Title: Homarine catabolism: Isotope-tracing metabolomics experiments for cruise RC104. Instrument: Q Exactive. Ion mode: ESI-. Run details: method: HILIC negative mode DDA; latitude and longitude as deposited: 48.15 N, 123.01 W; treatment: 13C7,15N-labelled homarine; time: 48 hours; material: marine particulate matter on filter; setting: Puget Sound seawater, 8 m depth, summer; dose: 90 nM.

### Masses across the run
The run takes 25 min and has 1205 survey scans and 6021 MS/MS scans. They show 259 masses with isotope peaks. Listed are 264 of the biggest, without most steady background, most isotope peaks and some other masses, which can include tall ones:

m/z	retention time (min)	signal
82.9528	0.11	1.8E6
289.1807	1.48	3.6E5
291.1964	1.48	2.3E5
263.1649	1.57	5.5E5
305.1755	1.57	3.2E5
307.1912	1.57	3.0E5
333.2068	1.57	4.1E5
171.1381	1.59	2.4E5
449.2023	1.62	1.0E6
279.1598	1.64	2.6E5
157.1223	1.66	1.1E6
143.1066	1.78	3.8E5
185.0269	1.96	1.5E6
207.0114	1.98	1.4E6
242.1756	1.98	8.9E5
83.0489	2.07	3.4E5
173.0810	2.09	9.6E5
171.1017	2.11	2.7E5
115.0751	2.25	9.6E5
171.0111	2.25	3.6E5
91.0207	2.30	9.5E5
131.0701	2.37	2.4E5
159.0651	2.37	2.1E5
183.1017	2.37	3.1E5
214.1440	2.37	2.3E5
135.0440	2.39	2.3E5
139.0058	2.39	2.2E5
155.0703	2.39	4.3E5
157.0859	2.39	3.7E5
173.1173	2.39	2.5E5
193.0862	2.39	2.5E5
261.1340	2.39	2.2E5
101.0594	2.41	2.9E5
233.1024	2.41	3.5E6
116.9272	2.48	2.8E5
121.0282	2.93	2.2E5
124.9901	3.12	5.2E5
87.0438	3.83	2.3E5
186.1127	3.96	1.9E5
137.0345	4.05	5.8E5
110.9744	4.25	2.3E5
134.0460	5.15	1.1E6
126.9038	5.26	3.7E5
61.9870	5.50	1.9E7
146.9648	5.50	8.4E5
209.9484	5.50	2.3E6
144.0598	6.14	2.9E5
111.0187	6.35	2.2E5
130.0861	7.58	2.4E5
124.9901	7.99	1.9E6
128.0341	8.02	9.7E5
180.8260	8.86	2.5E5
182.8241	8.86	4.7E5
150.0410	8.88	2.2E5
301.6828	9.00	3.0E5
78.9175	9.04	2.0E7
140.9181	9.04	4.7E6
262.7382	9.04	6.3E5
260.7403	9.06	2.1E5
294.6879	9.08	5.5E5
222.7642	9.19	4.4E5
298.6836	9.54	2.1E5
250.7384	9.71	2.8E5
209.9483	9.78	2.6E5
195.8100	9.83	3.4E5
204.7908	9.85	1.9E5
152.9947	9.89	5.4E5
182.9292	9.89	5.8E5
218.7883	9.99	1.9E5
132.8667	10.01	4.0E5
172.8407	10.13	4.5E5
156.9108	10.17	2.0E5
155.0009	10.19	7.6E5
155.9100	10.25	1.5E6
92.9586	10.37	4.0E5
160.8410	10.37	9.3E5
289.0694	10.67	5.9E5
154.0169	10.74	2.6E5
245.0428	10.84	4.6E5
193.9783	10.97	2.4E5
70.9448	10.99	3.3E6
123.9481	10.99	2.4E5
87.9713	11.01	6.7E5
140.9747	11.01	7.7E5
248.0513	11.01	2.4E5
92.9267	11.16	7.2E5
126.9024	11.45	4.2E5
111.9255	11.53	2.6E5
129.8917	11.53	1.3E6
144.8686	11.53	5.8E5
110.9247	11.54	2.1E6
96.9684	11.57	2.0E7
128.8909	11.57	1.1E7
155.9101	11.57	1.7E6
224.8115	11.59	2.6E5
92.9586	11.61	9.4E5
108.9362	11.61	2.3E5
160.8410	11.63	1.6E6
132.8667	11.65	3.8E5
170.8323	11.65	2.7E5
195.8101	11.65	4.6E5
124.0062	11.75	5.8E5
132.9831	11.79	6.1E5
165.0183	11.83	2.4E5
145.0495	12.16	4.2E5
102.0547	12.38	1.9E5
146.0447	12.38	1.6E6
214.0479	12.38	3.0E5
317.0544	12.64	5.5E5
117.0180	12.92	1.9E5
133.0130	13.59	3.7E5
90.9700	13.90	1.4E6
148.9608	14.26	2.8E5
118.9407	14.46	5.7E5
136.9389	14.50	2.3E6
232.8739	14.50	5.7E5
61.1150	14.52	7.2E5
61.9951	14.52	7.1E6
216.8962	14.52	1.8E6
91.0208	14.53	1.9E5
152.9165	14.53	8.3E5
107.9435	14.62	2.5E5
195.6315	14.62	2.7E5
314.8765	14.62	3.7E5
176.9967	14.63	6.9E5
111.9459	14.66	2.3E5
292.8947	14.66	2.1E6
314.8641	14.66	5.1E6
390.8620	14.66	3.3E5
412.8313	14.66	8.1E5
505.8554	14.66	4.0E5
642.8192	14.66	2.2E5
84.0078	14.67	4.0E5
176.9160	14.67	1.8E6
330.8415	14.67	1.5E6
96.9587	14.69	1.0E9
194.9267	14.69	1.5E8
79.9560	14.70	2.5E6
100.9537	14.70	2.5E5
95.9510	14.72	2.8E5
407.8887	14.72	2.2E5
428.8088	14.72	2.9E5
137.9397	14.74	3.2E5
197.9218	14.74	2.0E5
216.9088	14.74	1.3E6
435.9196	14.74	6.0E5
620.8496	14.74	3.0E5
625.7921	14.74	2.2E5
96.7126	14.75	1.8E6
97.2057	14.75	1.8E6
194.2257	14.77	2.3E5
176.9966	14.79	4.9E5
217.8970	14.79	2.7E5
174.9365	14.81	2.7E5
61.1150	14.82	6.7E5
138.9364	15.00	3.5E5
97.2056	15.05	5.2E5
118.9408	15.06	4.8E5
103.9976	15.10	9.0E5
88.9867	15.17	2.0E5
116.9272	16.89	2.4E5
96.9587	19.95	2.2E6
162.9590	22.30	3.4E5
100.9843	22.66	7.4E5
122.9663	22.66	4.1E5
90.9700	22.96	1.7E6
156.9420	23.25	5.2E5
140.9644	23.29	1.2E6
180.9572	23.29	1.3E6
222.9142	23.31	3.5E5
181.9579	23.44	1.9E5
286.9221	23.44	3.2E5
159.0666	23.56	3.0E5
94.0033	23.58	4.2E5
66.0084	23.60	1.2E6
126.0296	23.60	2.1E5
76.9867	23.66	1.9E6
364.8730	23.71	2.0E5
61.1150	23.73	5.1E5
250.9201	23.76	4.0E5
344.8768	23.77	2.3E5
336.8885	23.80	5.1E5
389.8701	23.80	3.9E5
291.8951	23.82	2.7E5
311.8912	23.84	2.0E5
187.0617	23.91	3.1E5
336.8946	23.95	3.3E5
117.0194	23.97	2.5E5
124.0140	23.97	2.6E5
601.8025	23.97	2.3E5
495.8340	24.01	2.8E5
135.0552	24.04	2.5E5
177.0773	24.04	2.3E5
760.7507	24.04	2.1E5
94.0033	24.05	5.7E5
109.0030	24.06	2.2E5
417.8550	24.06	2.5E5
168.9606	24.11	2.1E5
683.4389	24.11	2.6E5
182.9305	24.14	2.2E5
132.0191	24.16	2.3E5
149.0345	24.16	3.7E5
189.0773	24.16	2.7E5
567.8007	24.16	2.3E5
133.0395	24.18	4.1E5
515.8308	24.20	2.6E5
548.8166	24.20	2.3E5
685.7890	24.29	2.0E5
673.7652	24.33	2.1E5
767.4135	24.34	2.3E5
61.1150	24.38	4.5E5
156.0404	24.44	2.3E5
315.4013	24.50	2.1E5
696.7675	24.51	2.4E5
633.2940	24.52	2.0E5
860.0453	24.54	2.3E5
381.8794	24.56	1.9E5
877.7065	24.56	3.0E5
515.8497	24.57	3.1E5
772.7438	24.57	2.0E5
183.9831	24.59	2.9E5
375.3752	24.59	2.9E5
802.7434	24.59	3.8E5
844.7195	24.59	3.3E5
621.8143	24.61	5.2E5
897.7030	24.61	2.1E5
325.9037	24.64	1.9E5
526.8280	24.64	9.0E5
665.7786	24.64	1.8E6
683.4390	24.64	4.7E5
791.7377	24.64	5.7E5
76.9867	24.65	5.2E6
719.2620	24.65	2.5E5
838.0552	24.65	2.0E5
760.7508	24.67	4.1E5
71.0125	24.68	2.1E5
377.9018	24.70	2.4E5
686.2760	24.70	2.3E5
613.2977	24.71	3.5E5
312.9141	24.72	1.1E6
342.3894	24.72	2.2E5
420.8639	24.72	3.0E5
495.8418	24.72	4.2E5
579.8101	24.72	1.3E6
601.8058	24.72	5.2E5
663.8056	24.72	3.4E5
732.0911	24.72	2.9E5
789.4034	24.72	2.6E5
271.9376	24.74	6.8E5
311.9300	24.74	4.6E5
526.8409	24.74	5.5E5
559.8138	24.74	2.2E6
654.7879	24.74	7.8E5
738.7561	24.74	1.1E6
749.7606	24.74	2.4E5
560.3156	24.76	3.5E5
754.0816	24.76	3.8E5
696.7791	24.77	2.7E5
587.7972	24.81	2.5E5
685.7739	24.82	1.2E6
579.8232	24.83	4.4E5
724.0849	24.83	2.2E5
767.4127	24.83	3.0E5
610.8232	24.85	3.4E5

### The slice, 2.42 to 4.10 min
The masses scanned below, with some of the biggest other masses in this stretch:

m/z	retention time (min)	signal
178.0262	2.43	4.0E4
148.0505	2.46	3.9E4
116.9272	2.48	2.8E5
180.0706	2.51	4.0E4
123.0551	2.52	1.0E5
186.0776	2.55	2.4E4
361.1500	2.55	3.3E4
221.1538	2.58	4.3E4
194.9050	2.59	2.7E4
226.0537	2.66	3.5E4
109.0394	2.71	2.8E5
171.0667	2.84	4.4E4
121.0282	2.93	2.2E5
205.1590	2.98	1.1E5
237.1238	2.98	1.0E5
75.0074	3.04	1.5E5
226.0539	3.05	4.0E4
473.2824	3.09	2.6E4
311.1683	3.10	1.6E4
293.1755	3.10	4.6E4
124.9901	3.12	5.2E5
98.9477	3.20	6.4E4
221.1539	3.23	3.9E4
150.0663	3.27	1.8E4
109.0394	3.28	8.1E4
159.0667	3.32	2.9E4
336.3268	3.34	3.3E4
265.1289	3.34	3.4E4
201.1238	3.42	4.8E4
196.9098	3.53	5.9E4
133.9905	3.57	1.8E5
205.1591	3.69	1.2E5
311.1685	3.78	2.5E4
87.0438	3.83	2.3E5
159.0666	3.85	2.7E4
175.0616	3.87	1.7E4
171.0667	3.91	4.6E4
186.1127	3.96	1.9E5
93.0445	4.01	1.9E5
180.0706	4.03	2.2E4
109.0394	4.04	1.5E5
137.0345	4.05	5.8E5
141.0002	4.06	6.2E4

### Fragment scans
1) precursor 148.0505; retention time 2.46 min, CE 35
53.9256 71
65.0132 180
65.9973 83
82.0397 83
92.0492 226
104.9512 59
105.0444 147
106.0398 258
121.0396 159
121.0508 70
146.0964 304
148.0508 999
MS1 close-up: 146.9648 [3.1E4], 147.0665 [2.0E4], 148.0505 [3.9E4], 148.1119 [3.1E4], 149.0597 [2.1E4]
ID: Losses from the precursor: HCN to 121.0396, C2H2O to 106.0398, HNCO to 105.0444. Formula: undetermined. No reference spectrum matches.

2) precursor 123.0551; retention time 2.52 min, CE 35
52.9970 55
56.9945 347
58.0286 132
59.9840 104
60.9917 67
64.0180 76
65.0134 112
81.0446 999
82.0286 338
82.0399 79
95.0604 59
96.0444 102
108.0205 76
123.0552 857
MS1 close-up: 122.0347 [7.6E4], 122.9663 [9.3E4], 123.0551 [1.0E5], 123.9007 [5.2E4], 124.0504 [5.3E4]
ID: Losses from the precursor: C2H2O to 81.0446. Formula: undetermined. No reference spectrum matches. The spectrum may be mixed.

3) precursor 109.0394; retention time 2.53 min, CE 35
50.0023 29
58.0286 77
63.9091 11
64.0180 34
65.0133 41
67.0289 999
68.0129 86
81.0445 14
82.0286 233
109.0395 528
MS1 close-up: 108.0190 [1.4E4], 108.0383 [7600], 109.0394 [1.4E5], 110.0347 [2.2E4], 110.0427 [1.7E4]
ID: Losses from the precursor: HCN to 82.0286, C2H2O to 67.0289. Formula: undetermined. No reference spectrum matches.

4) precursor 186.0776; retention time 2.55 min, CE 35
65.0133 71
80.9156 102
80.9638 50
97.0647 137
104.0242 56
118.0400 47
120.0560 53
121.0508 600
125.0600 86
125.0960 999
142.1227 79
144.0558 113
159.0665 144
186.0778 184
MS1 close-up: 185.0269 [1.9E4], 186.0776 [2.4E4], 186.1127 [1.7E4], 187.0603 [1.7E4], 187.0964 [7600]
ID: The ion is C9H8N5-. This scan alone may not settle the call.

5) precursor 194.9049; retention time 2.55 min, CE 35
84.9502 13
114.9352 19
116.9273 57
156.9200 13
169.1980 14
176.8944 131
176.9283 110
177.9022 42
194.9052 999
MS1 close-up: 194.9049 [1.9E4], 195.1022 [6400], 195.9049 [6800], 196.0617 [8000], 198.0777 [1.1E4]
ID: Reads as inorganic or metal-containing ion. Confidence 0.80.

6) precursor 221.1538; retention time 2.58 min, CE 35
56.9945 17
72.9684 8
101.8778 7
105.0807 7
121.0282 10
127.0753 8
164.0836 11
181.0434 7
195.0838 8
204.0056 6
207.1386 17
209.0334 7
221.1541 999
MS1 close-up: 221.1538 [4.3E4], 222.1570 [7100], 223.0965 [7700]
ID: Ion formula probably C14H21O2-. This scan alone may not settle the call.

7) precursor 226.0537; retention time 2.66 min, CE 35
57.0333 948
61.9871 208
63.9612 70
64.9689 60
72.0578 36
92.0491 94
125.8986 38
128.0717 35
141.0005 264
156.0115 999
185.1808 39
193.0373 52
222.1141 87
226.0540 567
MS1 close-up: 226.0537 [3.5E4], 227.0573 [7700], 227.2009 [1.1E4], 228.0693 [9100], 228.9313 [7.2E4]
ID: The ion is C10H12NO3S-.

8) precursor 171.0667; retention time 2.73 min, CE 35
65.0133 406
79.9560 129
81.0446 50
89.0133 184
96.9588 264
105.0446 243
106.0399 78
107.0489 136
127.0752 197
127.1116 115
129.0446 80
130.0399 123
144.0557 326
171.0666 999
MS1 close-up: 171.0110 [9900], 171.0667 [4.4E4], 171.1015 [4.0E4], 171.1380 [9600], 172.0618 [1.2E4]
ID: Ion formula probably C9H7N4-. May be an in-source fragment. The spectrum may be mixed.

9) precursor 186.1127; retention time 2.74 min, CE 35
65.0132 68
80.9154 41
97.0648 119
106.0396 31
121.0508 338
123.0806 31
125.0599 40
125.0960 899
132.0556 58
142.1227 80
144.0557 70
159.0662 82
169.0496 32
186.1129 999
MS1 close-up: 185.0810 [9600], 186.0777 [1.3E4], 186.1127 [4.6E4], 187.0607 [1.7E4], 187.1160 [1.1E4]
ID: C9H16NO3-; most likely C9H17NO3 as [M-H]-. No structure assigned.

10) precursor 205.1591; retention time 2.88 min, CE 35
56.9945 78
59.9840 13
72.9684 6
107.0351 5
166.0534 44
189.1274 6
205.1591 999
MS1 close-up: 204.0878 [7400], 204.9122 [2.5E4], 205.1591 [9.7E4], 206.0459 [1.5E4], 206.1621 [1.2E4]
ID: Ion formula probably C14H21O-. May be an in-source fragment.

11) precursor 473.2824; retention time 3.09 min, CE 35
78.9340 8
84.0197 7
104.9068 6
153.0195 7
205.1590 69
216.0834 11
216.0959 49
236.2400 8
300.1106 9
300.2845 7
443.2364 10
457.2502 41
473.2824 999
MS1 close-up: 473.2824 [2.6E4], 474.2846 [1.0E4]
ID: Ion formula probably C28H42O4P-. This scan alone may not settle the call.

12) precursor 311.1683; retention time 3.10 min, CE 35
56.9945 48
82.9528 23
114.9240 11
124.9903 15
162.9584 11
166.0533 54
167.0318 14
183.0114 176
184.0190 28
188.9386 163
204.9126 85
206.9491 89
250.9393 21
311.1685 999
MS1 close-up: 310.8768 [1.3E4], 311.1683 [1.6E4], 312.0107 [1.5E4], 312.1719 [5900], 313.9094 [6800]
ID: C17H27O3S-; most likely C17H28O3S as [M-H]-. No structure assigned.

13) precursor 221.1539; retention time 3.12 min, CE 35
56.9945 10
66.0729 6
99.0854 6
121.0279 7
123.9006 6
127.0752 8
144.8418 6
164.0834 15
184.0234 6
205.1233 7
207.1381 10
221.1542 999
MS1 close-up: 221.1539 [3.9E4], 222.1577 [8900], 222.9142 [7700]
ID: Ion formula probably C14H21O2-. This scan alone may not settle the call.

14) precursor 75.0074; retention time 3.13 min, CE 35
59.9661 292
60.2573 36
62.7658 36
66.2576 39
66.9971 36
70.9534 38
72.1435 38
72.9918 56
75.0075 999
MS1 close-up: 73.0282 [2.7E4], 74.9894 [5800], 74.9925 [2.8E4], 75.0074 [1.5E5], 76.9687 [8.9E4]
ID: Reads as inorganic or metal-containing ion. Confidence 0.80.

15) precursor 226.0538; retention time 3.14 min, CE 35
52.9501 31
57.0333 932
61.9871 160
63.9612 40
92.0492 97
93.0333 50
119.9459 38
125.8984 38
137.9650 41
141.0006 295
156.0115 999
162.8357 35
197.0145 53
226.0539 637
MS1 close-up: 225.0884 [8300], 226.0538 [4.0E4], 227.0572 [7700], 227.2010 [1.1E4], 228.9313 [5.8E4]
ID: Ion formula probably C10H12NO3S-. The call may need more than this one scan.

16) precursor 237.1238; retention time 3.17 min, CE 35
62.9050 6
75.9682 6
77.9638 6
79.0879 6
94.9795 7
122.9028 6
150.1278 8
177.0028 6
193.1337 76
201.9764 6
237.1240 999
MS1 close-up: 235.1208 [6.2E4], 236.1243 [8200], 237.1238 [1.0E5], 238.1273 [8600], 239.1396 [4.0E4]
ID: The ion is C12H17N2O3-. This scan alone may not settle the call.

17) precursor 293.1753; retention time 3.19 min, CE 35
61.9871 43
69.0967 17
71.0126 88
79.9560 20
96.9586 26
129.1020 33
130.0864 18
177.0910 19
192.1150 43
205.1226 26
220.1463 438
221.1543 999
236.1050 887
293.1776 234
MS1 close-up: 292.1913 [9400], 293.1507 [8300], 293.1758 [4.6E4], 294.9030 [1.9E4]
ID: The ion is C17H25O4-. This scan alone may not settle the call.

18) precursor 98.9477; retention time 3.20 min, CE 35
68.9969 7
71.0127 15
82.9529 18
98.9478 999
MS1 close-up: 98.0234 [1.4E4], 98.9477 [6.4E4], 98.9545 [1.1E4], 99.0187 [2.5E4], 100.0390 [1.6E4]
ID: Reads as inorganic or metal-containing ion. This scan alone may not settle the call. Confidence 0.78. The spectrum may be mixed.

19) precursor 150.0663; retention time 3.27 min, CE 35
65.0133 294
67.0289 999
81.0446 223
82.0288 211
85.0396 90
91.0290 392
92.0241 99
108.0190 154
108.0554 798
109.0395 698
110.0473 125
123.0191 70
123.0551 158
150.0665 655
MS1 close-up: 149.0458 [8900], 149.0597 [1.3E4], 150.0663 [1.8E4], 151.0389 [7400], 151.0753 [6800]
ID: Losses from the precursor: HCN to 123.0551, C2H2O to 108.0554, C3H6 to 108.0190. Formula: undetermined. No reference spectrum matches.

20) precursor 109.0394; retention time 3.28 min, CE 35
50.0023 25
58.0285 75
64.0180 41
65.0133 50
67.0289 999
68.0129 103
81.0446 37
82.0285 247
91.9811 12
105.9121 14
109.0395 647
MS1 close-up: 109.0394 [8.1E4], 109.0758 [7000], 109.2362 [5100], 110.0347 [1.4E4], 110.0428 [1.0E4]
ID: Losses from the precursor: HCN to 82.0285, C2H2O to 67.0289. Formula: undetermined. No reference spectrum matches.

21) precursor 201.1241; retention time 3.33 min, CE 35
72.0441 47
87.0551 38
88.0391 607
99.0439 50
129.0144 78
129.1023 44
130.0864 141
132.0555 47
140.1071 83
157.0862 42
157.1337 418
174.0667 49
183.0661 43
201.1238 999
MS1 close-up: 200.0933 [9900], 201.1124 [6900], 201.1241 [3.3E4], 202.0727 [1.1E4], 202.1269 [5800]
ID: The ion is C9H17N2O3-. This scan alone may not settle the call.

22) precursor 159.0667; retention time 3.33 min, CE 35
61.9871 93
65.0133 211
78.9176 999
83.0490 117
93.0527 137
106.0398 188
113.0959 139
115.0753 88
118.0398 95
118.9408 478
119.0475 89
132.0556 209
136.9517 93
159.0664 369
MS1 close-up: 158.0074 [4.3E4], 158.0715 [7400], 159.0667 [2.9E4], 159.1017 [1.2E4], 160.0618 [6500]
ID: Ion formula probably C8H7N4-. This scan alone may not settle the call.

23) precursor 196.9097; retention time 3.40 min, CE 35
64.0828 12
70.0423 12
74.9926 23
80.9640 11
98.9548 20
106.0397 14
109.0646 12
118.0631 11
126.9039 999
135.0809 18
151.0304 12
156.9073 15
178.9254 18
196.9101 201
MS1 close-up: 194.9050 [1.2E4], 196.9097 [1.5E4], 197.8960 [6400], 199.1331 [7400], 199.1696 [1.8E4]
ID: Reads as inorganic or metal-containing ion. Confidence 0.65.

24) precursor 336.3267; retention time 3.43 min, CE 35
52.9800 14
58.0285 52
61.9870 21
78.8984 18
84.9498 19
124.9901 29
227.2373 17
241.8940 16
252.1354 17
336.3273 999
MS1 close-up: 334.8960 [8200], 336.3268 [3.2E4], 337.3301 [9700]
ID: The ion is C22H42NO-. This scan alone may not settle the call.

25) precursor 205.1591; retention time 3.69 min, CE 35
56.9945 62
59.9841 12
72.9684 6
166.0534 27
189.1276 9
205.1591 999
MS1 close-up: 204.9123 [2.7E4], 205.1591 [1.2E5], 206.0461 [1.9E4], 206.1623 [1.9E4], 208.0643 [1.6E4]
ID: Ion formula probably C14H21O-. May be an in-source fragment.

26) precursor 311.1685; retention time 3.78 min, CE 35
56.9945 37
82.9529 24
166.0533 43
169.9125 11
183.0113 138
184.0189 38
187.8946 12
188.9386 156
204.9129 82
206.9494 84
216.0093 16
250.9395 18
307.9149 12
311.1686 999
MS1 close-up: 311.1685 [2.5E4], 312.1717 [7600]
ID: C17H27O3S-; most likely C17H28O3S as [M-H]-. No structure assigned.

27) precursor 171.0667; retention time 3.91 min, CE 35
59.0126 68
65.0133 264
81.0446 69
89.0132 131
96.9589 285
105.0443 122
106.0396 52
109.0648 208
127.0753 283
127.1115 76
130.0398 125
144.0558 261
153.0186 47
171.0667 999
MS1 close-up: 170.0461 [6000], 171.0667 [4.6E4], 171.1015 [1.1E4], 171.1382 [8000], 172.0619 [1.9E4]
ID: Losses from the precursor: HCN to 144.0558. Formula: undetermined. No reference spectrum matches.

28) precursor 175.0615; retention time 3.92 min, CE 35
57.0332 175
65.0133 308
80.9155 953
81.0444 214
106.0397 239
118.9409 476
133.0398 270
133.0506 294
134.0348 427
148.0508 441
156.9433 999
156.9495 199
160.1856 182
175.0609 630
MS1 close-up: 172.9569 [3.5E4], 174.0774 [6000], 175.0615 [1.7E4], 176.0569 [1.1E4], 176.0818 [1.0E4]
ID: Ion formula probably C7H11O5-. Another ion of the same compound would help confirm this. Much of the strong signal is not assigned to this ion.

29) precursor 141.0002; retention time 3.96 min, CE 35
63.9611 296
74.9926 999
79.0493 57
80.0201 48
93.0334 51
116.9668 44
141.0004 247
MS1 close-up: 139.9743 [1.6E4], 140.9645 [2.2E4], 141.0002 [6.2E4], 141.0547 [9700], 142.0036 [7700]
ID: Reads as inorganic or metal-containing ion. This scan alone may not settle the call. Confidence 0.78.

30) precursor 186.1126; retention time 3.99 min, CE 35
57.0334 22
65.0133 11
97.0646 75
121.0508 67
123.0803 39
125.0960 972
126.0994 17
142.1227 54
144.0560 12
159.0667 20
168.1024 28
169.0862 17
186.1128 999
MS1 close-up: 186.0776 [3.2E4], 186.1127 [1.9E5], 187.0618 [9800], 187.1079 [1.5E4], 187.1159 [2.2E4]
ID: Ion formula probably C9H16NO3-. This scan alone may not settle the call.

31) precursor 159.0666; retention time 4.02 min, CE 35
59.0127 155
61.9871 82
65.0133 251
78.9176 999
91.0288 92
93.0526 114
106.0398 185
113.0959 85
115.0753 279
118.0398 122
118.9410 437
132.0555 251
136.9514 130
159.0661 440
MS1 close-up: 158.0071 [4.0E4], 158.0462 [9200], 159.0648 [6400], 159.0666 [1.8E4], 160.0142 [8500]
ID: Ion formula probably C8H7N4-. This scan alone may not settle the call. The spectrum may be mixed.

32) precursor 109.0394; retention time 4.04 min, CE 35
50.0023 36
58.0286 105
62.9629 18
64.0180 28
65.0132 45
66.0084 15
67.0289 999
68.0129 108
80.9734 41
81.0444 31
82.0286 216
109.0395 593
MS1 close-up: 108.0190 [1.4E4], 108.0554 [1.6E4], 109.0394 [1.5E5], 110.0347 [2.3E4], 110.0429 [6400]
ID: Losses from the precursor: HCN to 82.0286, C2H2O to 67.0289. Formula: undetermined. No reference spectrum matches.

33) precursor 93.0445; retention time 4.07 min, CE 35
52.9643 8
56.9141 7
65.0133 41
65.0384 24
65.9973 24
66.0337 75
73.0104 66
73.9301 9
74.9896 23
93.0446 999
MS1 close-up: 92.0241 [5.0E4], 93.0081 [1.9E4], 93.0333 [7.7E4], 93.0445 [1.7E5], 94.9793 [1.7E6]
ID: Losses from the precursor: HCN to 66.0337, C2H4 to 65.0133. Formula: undetermined. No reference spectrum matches.

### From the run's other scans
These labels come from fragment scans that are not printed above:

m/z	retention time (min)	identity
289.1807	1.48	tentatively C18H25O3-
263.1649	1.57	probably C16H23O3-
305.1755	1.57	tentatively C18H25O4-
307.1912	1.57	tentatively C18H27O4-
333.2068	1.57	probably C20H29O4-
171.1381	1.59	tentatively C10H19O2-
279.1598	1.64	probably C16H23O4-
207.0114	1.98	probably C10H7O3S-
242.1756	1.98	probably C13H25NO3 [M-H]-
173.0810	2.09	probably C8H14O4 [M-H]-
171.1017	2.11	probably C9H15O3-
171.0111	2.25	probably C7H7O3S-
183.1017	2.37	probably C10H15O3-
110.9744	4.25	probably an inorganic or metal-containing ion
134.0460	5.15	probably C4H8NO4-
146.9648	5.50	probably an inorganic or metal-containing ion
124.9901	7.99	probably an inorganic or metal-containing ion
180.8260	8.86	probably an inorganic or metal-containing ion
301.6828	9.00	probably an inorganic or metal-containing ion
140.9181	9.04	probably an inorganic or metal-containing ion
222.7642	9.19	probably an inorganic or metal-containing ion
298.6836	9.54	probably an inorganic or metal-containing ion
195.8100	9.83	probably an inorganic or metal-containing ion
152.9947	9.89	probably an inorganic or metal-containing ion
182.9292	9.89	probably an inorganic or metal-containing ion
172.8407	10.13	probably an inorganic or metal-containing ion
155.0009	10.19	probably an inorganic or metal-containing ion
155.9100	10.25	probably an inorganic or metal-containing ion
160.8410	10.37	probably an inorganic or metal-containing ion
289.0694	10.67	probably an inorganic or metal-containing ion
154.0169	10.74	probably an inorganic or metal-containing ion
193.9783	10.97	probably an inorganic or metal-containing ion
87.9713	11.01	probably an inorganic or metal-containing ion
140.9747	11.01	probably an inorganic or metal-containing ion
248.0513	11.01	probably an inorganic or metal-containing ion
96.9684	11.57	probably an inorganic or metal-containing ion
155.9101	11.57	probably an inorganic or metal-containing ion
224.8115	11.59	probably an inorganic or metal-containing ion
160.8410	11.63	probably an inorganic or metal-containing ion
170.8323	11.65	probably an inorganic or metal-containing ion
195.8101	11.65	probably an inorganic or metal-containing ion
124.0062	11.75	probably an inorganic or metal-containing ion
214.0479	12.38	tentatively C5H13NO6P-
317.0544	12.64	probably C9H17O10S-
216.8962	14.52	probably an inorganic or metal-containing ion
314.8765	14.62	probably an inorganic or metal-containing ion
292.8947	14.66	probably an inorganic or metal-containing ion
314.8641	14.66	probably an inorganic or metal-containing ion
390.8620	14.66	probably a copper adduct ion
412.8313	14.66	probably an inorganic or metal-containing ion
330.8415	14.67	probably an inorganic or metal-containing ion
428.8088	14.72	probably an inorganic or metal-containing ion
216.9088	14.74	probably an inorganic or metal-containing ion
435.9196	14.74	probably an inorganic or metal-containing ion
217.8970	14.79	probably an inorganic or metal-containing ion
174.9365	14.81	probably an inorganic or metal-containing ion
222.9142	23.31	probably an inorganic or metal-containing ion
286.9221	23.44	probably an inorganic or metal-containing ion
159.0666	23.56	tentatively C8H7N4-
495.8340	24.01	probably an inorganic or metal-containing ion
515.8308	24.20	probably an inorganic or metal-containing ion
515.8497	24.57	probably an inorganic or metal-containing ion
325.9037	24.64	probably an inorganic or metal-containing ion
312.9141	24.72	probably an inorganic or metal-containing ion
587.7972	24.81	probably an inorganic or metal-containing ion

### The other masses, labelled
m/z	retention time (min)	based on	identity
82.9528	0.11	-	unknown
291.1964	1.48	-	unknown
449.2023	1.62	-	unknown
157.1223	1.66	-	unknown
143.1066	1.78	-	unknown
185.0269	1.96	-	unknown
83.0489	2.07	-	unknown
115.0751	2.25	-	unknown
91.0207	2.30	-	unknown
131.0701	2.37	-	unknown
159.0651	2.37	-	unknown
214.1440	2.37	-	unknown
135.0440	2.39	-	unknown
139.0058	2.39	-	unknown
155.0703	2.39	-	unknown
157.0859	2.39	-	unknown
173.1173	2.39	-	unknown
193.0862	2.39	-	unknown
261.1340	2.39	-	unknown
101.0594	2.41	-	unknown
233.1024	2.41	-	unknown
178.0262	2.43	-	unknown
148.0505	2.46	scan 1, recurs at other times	unknown (perhaps background, or a peak's tail)
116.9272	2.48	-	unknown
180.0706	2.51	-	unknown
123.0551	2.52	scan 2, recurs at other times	unknown (perhaps background, or a peak's tail)
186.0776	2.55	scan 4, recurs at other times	probably C9H8N5- (perhaps background, or a peak's tail)
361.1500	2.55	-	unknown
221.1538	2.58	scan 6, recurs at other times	tentatively C14H21O2- (perhaps background, or a peak's tail)
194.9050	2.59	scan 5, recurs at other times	probably an inorganic or metal-containing ion (perhaps background, or a peak's tail)
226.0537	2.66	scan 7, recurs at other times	probably C10H12NO3S- (perhaps background, or a peak's tail)
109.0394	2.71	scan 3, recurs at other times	unknown (perhaps background, or a peak's tail)
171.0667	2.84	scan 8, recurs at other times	tentatively C9H7N4- (the spectrum may be mixed) (perhaps background, or a peak's tail)
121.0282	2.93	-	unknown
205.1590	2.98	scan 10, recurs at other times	tentatively C14H21O- (perhaps background, or a peak's tail)
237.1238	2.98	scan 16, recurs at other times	probably C12H17N2O3- (perhaps background, or a peak's tail)
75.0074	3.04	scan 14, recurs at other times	probably an inorganic or metal-containing ion (perhaps background, or a peak's tail)
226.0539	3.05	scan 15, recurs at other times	tentatively C10H12NO3S- (perhaps background, or a peak's tail)
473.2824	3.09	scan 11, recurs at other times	tentatively C28H42O4P- (perhaps background, or a peak's tail)
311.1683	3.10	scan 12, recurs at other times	probably C17H28O3S [M-H]- (perhaps background, or a peak's tail)
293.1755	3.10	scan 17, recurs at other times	probably C17H25O4- (perhaps background, or a peak's tail)
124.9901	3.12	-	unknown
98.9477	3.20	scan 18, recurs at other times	probably an inorganic or metal-containing ion (perhaps background, or a peak's tail)
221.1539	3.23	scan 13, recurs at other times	tentatively C14H21O2- (perhaps background, or a peak's tail)
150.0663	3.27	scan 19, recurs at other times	unknown (perhaps background, or a peak's tail)
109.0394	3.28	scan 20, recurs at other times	unknown (perhaps background, or a peak's tail)
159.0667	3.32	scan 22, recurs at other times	tentatively C8H7N4- (perhaps background, or a peak's tail)
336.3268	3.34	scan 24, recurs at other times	probably C22H42NO- (perhaps background, or a peak's tail)
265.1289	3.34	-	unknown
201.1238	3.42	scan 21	probably C9H17N2O3-
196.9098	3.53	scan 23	probably an inorganic or metal-containing ion
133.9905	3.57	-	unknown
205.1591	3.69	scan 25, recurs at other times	tentatively C14H21O- (perhaps background, or a peak's tail)
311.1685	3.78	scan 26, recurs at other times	probably C17H28O3S [M-H]- (perhaps background, or a peak's tail)
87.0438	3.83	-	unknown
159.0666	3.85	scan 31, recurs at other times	tentatively C8H7N4- (the spectrum may be mixed) (perhaps background, or a peak's tail)
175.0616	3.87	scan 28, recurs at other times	tentatively C7H11O5- (the spectrum may be mixed) (perhaps background, or a peak's tail)
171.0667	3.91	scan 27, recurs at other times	unknown (perhaps background, or a peak's tail)
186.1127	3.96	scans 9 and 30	probably C9H17NO3 [M-H]-
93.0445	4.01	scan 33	unknown
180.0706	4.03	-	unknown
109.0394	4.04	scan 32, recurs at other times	unknown (perhaps background, or a peak's tail)
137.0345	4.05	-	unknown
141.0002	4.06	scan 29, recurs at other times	probably an inorganic or metal-containing ion (perhaps background, or a peak's tail)
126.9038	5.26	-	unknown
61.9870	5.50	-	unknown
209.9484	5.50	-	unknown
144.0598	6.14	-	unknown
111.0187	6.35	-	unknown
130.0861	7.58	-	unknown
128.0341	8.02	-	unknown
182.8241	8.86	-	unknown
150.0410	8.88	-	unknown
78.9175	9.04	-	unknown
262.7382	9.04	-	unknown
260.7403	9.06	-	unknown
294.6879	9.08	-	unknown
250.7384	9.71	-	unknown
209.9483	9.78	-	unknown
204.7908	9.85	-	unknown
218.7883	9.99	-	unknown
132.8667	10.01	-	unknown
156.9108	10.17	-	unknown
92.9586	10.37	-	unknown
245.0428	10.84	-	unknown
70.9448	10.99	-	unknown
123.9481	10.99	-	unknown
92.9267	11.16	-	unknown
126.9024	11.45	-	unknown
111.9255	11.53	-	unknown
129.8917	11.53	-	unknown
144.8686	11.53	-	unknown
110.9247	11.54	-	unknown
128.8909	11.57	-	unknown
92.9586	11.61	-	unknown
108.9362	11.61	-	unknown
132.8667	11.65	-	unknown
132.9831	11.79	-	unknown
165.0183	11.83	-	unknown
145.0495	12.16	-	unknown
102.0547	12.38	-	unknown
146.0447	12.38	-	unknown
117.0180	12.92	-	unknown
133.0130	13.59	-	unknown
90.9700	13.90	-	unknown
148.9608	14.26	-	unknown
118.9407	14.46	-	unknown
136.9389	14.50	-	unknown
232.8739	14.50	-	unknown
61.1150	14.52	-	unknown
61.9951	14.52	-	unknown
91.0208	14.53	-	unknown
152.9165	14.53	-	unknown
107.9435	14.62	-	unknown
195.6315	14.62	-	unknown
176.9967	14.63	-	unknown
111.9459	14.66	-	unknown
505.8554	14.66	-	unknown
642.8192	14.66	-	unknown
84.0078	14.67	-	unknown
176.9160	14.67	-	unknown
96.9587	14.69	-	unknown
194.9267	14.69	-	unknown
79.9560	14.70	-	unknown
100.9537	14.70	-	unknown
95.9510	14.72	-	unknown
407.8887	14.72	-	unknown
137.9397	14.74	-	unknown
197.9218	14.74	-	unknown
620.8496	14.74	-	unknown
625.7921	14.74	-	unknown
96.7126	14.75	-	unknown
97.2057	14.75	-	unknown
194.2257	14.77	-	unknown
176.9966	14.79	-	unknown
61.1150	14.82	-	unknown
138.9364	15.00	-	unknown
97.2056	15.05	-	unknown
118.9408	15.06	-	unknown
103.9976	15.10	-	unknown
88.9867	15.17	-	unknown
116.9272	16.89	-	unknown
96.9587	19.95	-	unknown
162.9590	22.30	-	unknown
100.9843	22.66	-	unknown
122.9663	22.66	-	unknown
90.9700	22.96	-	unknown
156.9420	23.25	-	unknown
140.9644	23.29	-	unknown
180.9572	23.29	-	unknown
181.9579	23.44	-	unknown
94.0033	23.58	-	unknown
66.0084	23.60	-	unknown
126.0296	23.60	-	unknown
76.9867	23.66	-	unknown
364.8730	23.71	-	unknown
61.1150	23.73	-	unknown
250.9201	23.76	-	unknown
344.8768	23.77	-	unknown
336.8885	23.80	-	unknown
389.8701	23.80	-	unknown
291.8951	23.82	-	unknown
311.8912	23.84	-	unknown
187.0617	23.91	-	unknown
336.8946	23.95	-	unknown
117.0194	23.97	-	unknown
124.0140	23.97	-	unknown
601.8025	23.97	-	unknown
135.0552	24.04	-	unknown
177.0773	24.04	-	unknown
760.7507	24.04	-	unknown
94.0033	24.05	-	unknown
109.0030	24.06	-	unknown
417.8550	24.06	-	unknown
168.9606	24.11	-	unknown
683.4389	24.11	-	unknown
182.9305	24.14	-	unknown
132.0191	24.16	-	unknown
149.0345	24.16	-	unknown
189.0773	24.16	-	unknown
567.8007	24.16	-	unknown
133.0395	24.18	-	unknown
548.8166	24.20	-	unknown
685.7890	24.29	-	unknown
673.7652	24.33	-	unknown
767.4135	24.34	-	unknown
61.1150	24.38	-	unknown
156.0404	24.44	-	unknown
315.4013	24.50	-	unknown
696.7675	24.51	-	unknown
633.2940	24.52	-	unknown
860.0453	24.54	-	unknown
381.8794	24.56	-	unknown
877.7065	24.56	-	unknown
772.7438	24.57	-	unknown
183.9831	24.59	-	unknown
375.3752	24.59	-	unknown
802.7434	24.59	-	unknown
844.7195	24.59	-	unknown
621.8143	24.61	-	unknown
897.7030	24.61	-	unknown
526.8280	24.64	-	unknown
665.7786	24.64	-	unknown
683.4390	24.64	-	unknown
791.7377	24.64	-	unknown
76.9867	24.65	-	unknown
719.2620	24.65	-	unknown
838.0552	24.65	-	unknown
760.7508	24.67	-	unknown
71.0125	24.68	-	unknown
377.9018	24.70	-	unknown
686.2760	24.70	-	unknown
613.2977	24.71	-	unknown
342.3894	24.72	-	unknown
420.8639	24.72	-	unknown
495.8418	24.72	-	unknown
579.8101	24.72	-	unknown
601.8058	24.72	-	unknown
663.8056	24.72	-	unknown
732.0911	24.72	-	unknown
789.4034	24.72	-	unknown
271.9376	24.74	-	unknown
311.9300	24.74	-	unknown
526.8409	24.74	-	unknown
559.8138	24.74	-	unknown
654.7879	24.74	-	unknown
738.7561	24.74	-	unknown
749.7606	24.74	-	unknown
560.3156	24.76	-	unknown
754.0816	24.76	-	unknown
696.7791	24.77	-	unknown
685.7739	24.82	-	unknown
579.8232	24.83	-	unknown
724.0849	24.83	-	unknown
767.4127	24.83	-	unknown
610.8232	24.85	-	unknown